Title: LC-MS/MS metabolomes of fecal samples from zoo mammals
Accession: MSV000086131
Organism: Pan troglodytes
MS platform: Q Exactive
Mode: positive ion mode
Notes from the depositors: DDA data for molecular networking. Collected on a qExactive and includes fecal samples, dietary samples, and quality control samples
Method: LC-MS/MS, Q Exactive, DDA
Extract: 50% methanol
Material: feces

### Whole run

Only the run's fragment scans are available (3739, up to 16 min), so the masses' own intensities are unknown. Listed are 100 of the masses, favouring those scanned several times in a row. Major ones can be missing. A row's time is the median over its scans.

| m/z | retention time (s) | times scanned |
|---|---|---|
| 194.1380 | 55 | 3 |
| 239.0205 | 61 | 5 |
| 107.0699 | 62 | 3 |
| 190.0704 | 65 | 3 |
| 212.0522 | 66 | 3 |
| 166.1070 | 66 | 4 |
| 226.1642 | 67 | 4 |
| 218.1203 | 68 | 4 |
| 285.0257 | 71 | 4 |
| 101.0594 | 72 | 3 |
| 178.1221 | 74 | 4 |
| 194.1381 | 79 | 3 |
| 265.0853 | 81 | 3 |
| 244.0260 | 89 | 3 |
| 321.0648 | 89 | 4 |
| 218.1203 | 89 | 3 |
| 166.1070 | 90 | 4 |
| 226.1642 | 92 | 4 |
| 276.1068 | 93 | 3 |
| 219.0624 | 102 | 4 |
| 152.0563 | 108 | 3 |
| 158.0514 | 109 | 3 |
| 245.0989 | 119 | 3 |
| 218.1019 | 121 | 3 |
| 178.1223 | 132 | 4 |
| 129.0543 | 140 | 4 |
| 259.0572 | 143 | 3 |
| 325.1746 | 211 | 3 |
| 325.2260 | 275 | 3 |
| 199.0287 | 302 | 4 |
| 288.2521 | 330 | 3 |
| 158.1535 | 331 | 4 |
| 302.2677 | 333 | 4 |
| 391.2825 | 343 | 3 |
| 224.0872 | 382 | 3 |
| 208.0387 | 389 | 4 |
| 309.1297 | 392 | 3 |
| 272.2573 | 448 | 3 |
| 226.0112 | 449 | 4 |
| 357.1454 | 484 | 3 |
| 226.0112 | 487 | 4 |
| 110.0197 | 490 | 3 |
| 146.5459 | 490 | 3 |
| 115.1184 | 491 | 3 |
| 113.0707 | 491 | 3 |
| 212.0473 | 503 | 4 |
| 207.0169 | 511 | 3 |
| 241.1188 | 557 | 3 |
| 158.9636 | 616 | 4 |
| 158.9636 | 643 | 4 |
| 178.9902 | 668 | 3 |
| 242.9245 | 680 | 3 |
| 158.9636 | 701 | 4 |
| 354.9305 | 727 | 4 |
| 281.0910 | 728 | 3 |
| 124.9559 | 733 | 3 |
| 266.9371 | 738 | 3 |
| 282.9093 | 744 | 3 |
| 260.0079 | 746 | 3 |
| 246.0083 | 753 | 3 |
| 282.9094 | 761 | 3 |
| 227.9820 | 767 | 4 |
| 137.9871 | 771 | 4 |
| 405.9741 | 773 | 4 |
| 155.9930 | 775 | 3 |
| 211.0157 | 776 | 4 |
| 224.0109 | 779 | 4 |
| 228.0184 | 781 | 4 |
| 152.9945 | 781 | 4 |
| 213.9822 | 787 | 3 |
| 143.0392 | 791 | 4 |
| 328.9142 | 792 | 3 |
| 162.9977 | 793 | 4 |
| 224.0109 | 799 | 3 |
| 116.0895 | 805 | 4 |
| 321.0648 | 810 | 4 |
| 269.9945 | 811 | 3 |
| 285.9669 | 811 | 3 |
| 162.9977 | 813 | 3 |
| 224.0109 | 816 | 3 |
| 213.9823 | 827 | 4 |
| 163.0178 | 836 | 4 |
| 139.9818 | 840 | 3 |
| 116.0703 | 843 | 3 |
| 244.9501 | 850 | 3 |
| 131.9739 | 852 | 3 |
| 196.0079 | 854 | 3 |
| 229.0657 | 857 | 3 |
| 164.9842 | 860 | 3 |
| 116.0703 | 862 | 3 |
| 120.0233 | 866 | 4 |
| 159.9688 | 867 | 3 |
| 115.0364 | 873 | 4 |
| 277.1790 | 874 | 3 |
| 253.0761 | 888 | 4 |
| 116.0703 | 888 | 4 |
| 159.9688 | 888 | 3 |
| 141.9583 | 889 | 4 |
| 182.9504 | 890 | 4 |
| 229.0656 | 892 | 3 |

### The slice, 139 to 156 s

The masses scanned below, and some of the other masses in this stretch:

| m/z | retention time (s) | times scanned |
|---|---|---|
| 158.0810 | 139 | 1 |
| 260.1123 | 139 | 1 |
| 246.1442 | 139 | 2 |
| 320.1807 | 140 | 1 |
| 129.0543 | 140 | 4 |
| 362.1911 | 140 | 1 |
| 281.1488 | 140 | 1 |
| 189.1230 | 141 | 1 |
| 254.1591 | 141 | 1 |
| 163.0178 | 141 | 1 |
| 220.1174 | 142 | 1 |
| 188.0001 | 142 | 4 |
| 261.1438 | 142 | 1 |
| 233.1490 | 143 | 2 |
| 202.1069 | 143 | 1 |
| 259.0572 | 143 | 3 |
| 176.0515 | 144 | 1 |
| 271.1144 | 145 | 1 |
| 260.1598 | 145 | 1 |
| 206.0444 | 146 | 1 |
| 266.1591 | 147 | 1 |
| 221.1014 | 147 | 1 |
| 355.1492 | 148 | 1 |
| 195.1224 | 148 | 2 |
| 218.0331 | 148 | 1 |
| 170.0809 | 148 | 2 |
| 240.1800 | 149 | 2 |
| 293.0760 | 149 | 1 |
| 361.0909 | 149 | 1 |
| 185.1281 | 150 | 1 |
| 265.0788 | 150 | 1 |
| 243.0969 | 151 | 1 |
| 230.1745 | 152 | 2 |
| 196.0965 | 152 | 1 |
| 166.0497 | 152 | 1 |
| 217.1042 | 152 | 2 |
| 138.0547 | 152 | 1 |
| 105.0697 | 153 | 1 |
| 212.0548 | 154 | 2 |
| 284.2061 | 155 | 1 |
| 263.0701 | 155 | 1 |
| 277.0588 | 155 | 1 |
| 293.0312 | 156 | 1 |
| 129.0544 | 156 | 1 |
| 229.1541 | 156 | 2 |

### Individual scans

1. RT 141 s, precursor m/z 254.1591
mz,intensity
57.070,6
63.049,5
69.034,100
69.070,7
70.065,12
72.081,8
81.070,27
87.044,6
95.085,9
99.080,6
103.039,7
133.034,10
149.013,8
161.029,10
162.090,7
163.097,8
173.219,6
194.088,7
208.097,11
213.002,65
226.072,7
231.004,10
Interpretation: Small ions: 163.097 C7H15O4+, 95.085 C7H11+, 81.070 C6H9+, 72.081 C4H10N+, 70.065 C4H8N+, 69.070 C5H9+, 69.034 C4H5O+, 57.070 C4H9+.

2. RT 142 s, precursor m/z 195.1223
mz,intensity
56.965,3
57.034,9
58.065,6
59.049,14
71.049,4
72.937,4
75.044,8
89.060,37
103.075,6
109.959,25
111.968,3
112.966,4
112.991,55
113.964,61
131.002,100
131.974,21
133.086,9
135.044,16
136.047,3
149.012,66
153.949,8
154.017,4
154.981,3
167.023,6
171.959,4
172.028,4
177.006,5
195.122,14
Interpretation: Tentative composition C8H19O5+. Some main peaks are unassigned, so the spectrum may be mixed.

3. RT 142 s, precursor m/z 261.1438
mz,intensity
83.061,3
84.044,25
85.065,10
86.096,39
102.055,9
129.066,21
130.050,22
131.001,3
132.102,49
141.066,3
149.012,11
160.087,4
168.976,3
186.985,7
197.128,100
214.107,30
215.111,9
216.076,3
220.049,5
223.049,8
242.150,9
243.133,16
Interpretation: Ion C11H21N2O5+, likely [M+H]+ of C11H20N2O5; structure open. Confidence 0.92. Likely class: Carboxylic acids and derivatives. This scan alone may not settle the call.
Annotated peaks:
  m/z 243.133 C11H19N2O4+ (H2O lost)
  m/z 214.107 C10H16NO4+ (CH5NO lost)
  m/z 197.128 C10H17N2O2+ (CH2O2 + H2O lost)
  m/z 132.102 C6H14NO2+
  m/z 130.050 C5H8NO3+
  m/z 129.066 C5H9N2O2+
  m/z 102.055 C4H8NO2+
  m/z 86.096 C5H12N+
  m/z 85.065 C5H9O+
  m/z 84.044 C4H6NO+
Chance of each structure for C11H20N2O5 [M+H]+:
  glutamylisoleucine, CCC(C)C(NC(=O)C(N)CCC(=O)O)C(=O)O: 7%
  gamma-Glu-Ile, CCC(C)C(NC(=O)CCC(N)C(=O)O)C(=O)O: 4%
  Glu-Leu, CC(C)CC(NC(=O)C(N)CCC(=O)O)C(=O)O: 4%
  none of these: 85%

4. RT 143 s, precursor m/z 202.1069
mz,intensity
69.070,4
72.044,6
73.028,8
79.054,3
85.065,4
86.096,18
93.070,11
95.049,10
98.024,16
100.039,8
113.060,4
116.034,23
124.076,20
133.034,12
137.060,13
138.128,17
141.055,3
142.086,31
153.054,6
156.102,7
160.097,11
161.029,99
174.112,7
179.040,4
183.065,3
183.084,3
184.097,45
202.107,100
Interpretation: Tentatively pantothenic acid, CC(C)(CO)C(O)C(=O)NCCC(=O)O (C9H17NO5, [M+H-H2O]+). Confidence 0.58.
Annotated peaks:
  m/z 202.107 C9H16NO4+ (precursor)
  m/z 184.097 C9H14NO3+ (H2O lost)
  m/z 174.112 C8H16NO3+ (CO lost)
  m/z 160.097 C7H14NO3+ (C2H2O lost)
  m/z 156.102 C8H14NO2+ (CH2O2 lost)
  m/z 153.054 C8H9O3+
  m/z 142.086 C7H12NO2+ (C2H4O2 lost)
  m/z 137.060 C8H9O2+
  m/z 124.076 C7H10NO+ (C2H6O3 lost)
  m/z 116.034 C4H6NO3+ (C5H10O lost)
  m/z 100.039 C4H6NO2+
  m/z 98.024 C4H4NO2+
  m/z 95.049 C6H7O+
  m/z 93.070 C7H9+
  m/z 86.096 C5H12N+
  m/z 73.028 C3H5O2+
  m/z 72.044 C3H6NO+
Chance of each structure for C9H17NO5 [M+H-H2O]+:
  pantothenic acid, CC(C)(CO)C(O)C(=O)NCCC(=O)O: 58%
  none of these: 42%

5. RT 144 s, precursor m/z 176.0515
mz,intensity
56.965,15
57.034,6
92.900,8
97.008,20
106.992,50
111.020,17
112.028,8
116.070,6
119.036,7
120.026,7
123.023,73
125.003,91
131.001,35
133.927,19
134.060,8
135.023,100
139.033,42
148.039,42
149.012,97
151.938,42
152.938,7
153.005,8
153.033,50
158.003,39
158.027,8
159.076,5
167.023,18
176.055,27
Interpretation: No confident match or formula.

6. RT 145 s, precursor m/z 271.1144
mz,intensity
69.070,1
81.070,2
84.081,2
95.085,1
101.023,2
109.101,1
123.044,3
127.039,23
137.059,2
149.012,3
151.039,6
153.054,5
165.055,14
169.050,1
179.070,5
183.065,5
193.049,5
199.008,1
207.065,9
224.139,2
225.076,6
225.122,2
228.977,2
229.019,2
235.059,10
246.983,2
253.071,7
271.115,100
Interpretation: Small ions: 109.101 C8H13+, 101.023 C4H5O3+, 95.085 C7H11+, 81.070 C6H9+, 69.070 C5H9+.

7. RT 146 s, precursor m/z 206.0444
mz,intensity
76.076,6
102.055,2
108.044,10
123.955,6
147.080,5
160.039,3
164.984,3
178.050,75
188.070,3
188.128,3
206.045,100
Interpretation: Ion C10H8NO4+, likely [M+H]+ of C10H7NO4; structure open. Confidence 0.79. Likely class: Quinolines and derivatives.
Annotated peaks:
  m/z 206.045 C10H8NO4+ (precursor)
  m/z 178.050 C9H8NO3+ (CO lost)
  m/z 160.039 C9H6NO2+ (CH2O2 lost)
  m/z 108.044 C6H6NO+ (C4H2O3 lost)

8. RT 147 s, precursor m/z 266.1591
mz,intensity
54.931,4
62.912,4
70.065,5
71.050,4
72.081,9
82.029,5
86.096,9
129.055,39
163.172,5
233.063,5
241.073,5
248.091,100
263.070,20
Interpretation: Tentative composition C11H24NO6+. Another ion of the same compound would help confirm this. Some main peaks are unassigned, so the spectrum may be mixed.

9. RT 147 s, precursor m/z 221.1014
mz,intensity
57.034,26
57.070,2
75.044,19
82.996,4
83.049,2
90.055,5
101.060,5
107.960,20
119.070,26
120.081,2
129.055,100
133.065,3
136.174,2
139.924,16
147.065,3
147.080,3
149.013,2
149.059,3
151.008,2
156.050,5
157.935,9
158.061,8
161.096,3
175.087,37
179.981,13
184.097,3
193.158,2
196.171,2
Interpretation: Ion C9H17O6+, likely [M+H]+ of C9H16O6; structure open. Confidence 0.85.
Annotated peaks:
  m/z 129.055 C6H9O3+ (C3H8O3 lost)
  m/z 119.070 C5H11O3+
  m/z 101.060 C5H9O2+
  m/z 75.044 C3H7O2+
  m/z 57.034 C3H5O+

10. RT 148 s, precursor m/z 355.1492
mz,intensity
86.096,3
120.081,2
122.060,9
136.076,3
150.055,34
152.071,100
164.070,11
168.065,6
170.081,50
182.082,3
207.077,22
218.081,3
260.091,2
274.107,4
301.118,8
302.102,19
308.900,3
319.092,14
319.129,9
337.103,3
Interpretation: Ion C16H23N2O7+, likely [M+H]+ of C16H22N2O7; structure open. Confidence 0.74.
Annotated peaks:
  m/z 319.129 C16H19N2O5+ (2 H2O lost)
  m/z 302.102 C16H16NO5+ (2 H2O + NH3 lost)
  m/z 301.118 C16H17N2O4+ (3 H2O lost)
  m/z 207.077 C10H11N2O3+
  m/z 170.081 C8H12NO3+
  m/z 168.065 C8H10NO3+
  m/z 164.070 C9H10NO2+
  m/z 152.071 C8H10NO2+
  m/z 150.055 C8H8NO2+
  m/z 122.060 C7H8NO+

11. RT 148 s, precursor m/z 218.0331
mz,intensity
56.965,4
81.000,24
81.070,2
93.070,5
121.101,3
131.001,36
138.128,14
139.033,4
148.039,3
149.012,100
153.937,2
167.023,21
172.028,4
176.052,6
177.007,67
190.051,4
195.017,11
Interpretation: Reads as metal adduct ion. Confidence 0.84.

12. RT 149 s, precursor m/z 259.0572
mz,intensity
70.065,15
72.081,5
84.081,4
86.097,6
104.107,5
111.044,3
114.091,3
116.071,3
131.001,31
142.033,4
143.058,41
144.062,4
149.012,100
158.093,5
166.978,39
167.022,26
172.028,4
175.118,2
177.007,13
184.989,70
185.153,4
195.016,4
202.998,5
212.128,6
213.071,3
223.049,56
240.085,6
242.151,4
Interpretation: Appears at about the same time as scan 9, and the two masses fit one molecule, C9H16O6, as [M+H]+ there and [M+K]+ here. Without that clue: Small ions: 70.065 C4H8N+.

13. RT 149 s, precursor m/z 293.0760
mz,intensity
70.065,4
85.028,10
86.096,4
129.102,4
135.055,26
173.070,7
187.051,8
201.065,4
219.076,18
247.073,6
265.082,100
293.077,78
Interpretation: The ion is C13H13N2O6+. Confidence 0.99. Likely class: Carboxylic acids and derivatives.
Annotated peaks:
  m/z 293.077 C13H13N2O6+ (precursor)
  m/z 265.082 C12H13N2O5+ (CO lost)
  m/z 219.076 C11H11N2O3+ (C2H2O3 lost)
  m/z 187.051 C10H7N2O2+
  m/z 173.070 C10H9N2O+
  m/z 135.055 C7H7N2O+
  m/z 85.028 C4H5O2+

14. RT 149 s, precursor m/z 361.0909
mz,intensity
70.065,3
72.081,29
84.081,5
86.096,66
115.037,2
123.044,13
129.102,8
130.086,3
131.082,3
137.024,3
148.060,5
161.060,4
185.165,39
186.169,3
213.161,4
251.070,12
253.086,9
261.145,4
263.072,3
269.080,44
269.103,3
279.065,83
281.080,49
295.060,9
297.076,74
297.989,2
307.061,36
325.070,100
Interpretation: Losses from the precursor: 2 H2O to 325.070, 3 H2O to 307.061, CH2O2 + H2O to 297.076. Small ions: 148.060 C5H10NO4+, 129.102 C6H13N2O+, 123.044 C7H7O2+, 86.096 C5H12N+, 84.081 C5H10N+, 72.081 C4H10N+. Commonly read as 86.096 (leucine or isoleucine immonium), though other structures fit.

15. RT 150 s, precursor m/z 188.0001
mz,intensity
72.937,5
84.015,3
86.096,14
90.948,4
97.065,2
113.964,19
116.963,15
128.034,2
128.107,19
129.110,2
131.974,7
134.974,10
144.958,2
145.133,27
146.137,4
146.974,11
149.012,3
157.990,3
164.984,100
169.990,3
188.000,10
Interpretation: Reads as iron adduct ion (FeC5H10NO3+). Confidence 0.91.

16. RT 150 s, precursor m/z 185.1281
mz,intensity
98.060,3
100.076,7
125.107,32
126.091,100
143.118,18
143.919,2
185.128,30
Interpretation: The ion is C9H17N2O2+. Confidence 1.00. Likely class: Pyrrolidines.
Annotated peaks:
  m/z 185.128 C9H17N2O2+ (precursor)
  m/z 143.118 C7H15N2O+ (C2H2O lost)
  m/z 126.091 C7H12NO+ (C2H5NO lost)
  m/z 125.107 C7H13N2+ (C2H4O2 lost)
  m/z 100.076 C5H10NO+ (C4H7NO lost)

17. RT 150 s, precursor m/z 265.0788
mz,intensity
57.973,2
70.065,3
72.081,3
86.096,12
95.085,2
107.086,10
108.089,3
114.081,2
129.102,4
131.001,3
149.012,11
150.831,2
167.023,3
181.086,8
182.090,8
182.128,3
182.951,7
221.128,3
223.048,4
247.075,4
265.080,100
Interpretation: The ion is C10H14N2NaO5+. Another ion of the same compound would help confirm this.

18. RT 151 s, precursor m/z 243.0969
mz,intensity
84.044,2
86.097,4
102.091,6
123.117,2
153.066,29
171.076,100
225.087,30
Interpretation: The ion is C10H15N2O5+. Confidence 0.94.
Annotated peaks:
  m/z 225.087 C10H13N2O4+ (H2O lost)
  m/z 171.076 C7H11N2O3+ (C3H4O2 lost)
  m/z 153.066 C7H9N2O2+ (C3H6O3 lost)
  m/z 102.091 C5H12NO+
  m/z 86.097 C5H12N+

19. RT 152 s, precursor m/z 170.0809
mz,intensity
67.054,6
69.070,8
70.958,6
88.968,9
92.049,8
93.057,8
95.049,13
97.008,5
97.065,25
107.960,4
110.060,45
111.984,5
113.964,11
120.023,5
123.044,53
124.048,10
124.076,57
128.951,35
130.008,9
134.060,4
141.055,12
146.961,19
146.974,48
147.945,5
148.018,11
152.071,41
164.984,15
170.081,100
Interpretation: The ion is C8H12NO3+. Confidence 0.98.
Annotated peaks:
  m/z 170.081 C8H12NO3+ (precursor)
  m/z 152.071 C8H10NO2+ (H2O lost)
  m/z 141.055 C7H9O3+ (CH3N lost)
  m/z 134.060 C8H8NO+ (2 H2O lost)
  m/z 124.076 C7H10NO+ (CH2O2 lost)
  m/z 123.044 C7H7O2+ (CH5NO lost)
  m/z 110.060 C6H8NO+ (C2H4O2 lost)
  m/z 97.065 C6H9O+ (C2H3NO2 lost)
  m/z 95.049 C6H7O+ (C2H5NO2 lost)
  m/z 93.057 C6H7N+•
  m/z 92.049 C6H6N+ (C2H6O3 lost)
  m/z 69.070 C5H9+
  m/z 67.054 C5H7+

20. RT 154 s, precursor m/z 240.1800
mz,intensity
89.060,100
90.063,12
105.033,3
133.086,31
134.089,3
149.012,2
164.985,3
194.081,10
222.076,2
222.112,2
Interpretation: Tentative composition C10H26NO5+. Confidence 0.66.
Annotated peaks:
  m/z 89.060 C4H9O2+
Chance of each structure for C10H22O5 [M+NH4]+:
  3,6,9,12-Tetraoxatetradecan-1-ol, CCOCCOCCOCCOCCO: 48%
  none of these: 52%

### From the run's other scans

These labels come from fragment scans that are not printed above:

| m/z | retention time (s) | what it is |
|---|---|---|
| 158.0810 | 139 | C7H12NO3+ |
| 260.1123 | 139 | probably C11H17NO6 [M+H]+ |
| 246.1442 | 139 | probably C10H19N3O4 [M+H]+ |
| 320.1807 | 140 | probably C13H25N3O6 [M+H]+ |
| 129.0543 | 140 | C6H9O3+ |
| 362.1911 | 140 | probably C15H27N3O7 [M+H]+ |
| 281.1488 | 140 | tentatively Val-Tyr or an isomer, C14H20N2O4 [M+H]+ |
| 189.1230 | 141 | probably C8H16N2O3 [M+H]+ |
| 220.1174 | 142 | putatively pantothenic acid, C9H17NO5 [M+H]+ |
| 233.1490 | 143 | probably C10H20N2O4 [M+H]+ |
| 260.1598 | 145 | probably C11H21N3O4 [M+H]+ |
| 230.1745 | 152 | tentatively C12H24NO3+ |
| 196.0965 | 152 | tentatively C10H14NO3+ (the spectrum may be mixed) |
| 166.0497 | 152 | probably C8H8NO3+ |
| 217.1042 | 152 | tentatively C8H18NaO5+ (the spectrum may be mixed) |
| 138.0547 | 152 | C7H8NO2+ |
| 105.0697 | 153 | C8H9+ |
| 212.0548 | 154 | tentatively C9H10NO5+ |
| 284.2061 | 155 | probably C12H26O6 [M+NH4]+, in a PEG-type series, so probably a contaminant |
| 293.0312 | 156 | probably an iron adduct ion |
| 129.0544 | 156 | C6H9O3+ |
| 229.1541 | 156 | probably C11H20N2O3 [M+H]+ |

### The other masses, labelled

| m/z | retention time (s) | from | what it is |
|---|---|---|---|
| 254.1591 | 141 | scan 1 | unlabelled |
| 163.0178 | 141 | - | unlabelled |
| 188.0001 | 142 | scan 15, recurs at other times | probably an iron adduct ion (perhaps background, or a peak's tail) |
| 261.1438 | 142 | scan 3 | probably C11H20N2O5 [M+H]+ |
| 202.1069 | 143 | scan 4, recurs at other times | tentatively pantothenic acid, C9H17NO5 [M+H-H2O]+ (perhaps background, or a peak's tail) |
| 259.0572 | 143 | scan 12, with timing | probably [M+K]+ of the molecule that gives 221.1014 (C9H16O6) |
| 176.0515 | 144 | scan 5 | unlabelled |
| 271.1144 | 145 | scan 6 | unlabelled |
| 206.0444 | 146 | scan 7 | probably C10H7NO4 [M+H]+ |
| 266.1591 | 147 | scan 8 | tentatively C11H24NO6+ (the spectrum may be mixed) |
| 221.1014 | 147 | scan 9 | probably C9H16O6 [M+H]+ |
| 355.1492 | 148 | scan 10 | probably C16H22N2O7 [M+H]+ |
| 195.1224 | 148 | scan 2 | tentatively C8H19O5+ (the spectrum may be mixed) |
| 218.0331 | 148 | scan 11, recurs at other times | probably a metal adduct ion (perhaps background, or a peak's tail) |
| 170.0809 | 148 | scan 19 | C8H12NO3+ |
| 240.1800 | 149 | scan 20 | tentatively C10H26NO5+, in a PEG-type series, so probably a contaminant |
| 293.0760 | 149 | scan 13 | C13H13N2O6+ |
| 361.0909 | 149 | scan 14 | unlabelled |
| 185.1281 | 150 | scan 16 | C9H17N2O2+ |
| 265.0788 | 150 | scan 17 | probably C10H14N2NaO5+ |
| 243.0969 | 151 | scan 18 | C10H15N2O5+ |
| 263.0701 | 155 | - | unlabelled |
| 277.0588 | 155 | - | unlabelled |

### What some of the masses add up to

- At 147 s, 2 masses probably come from one molecule, C9H16O6: 221.1014 [M+H]+ and 259.0572 [M+K]+.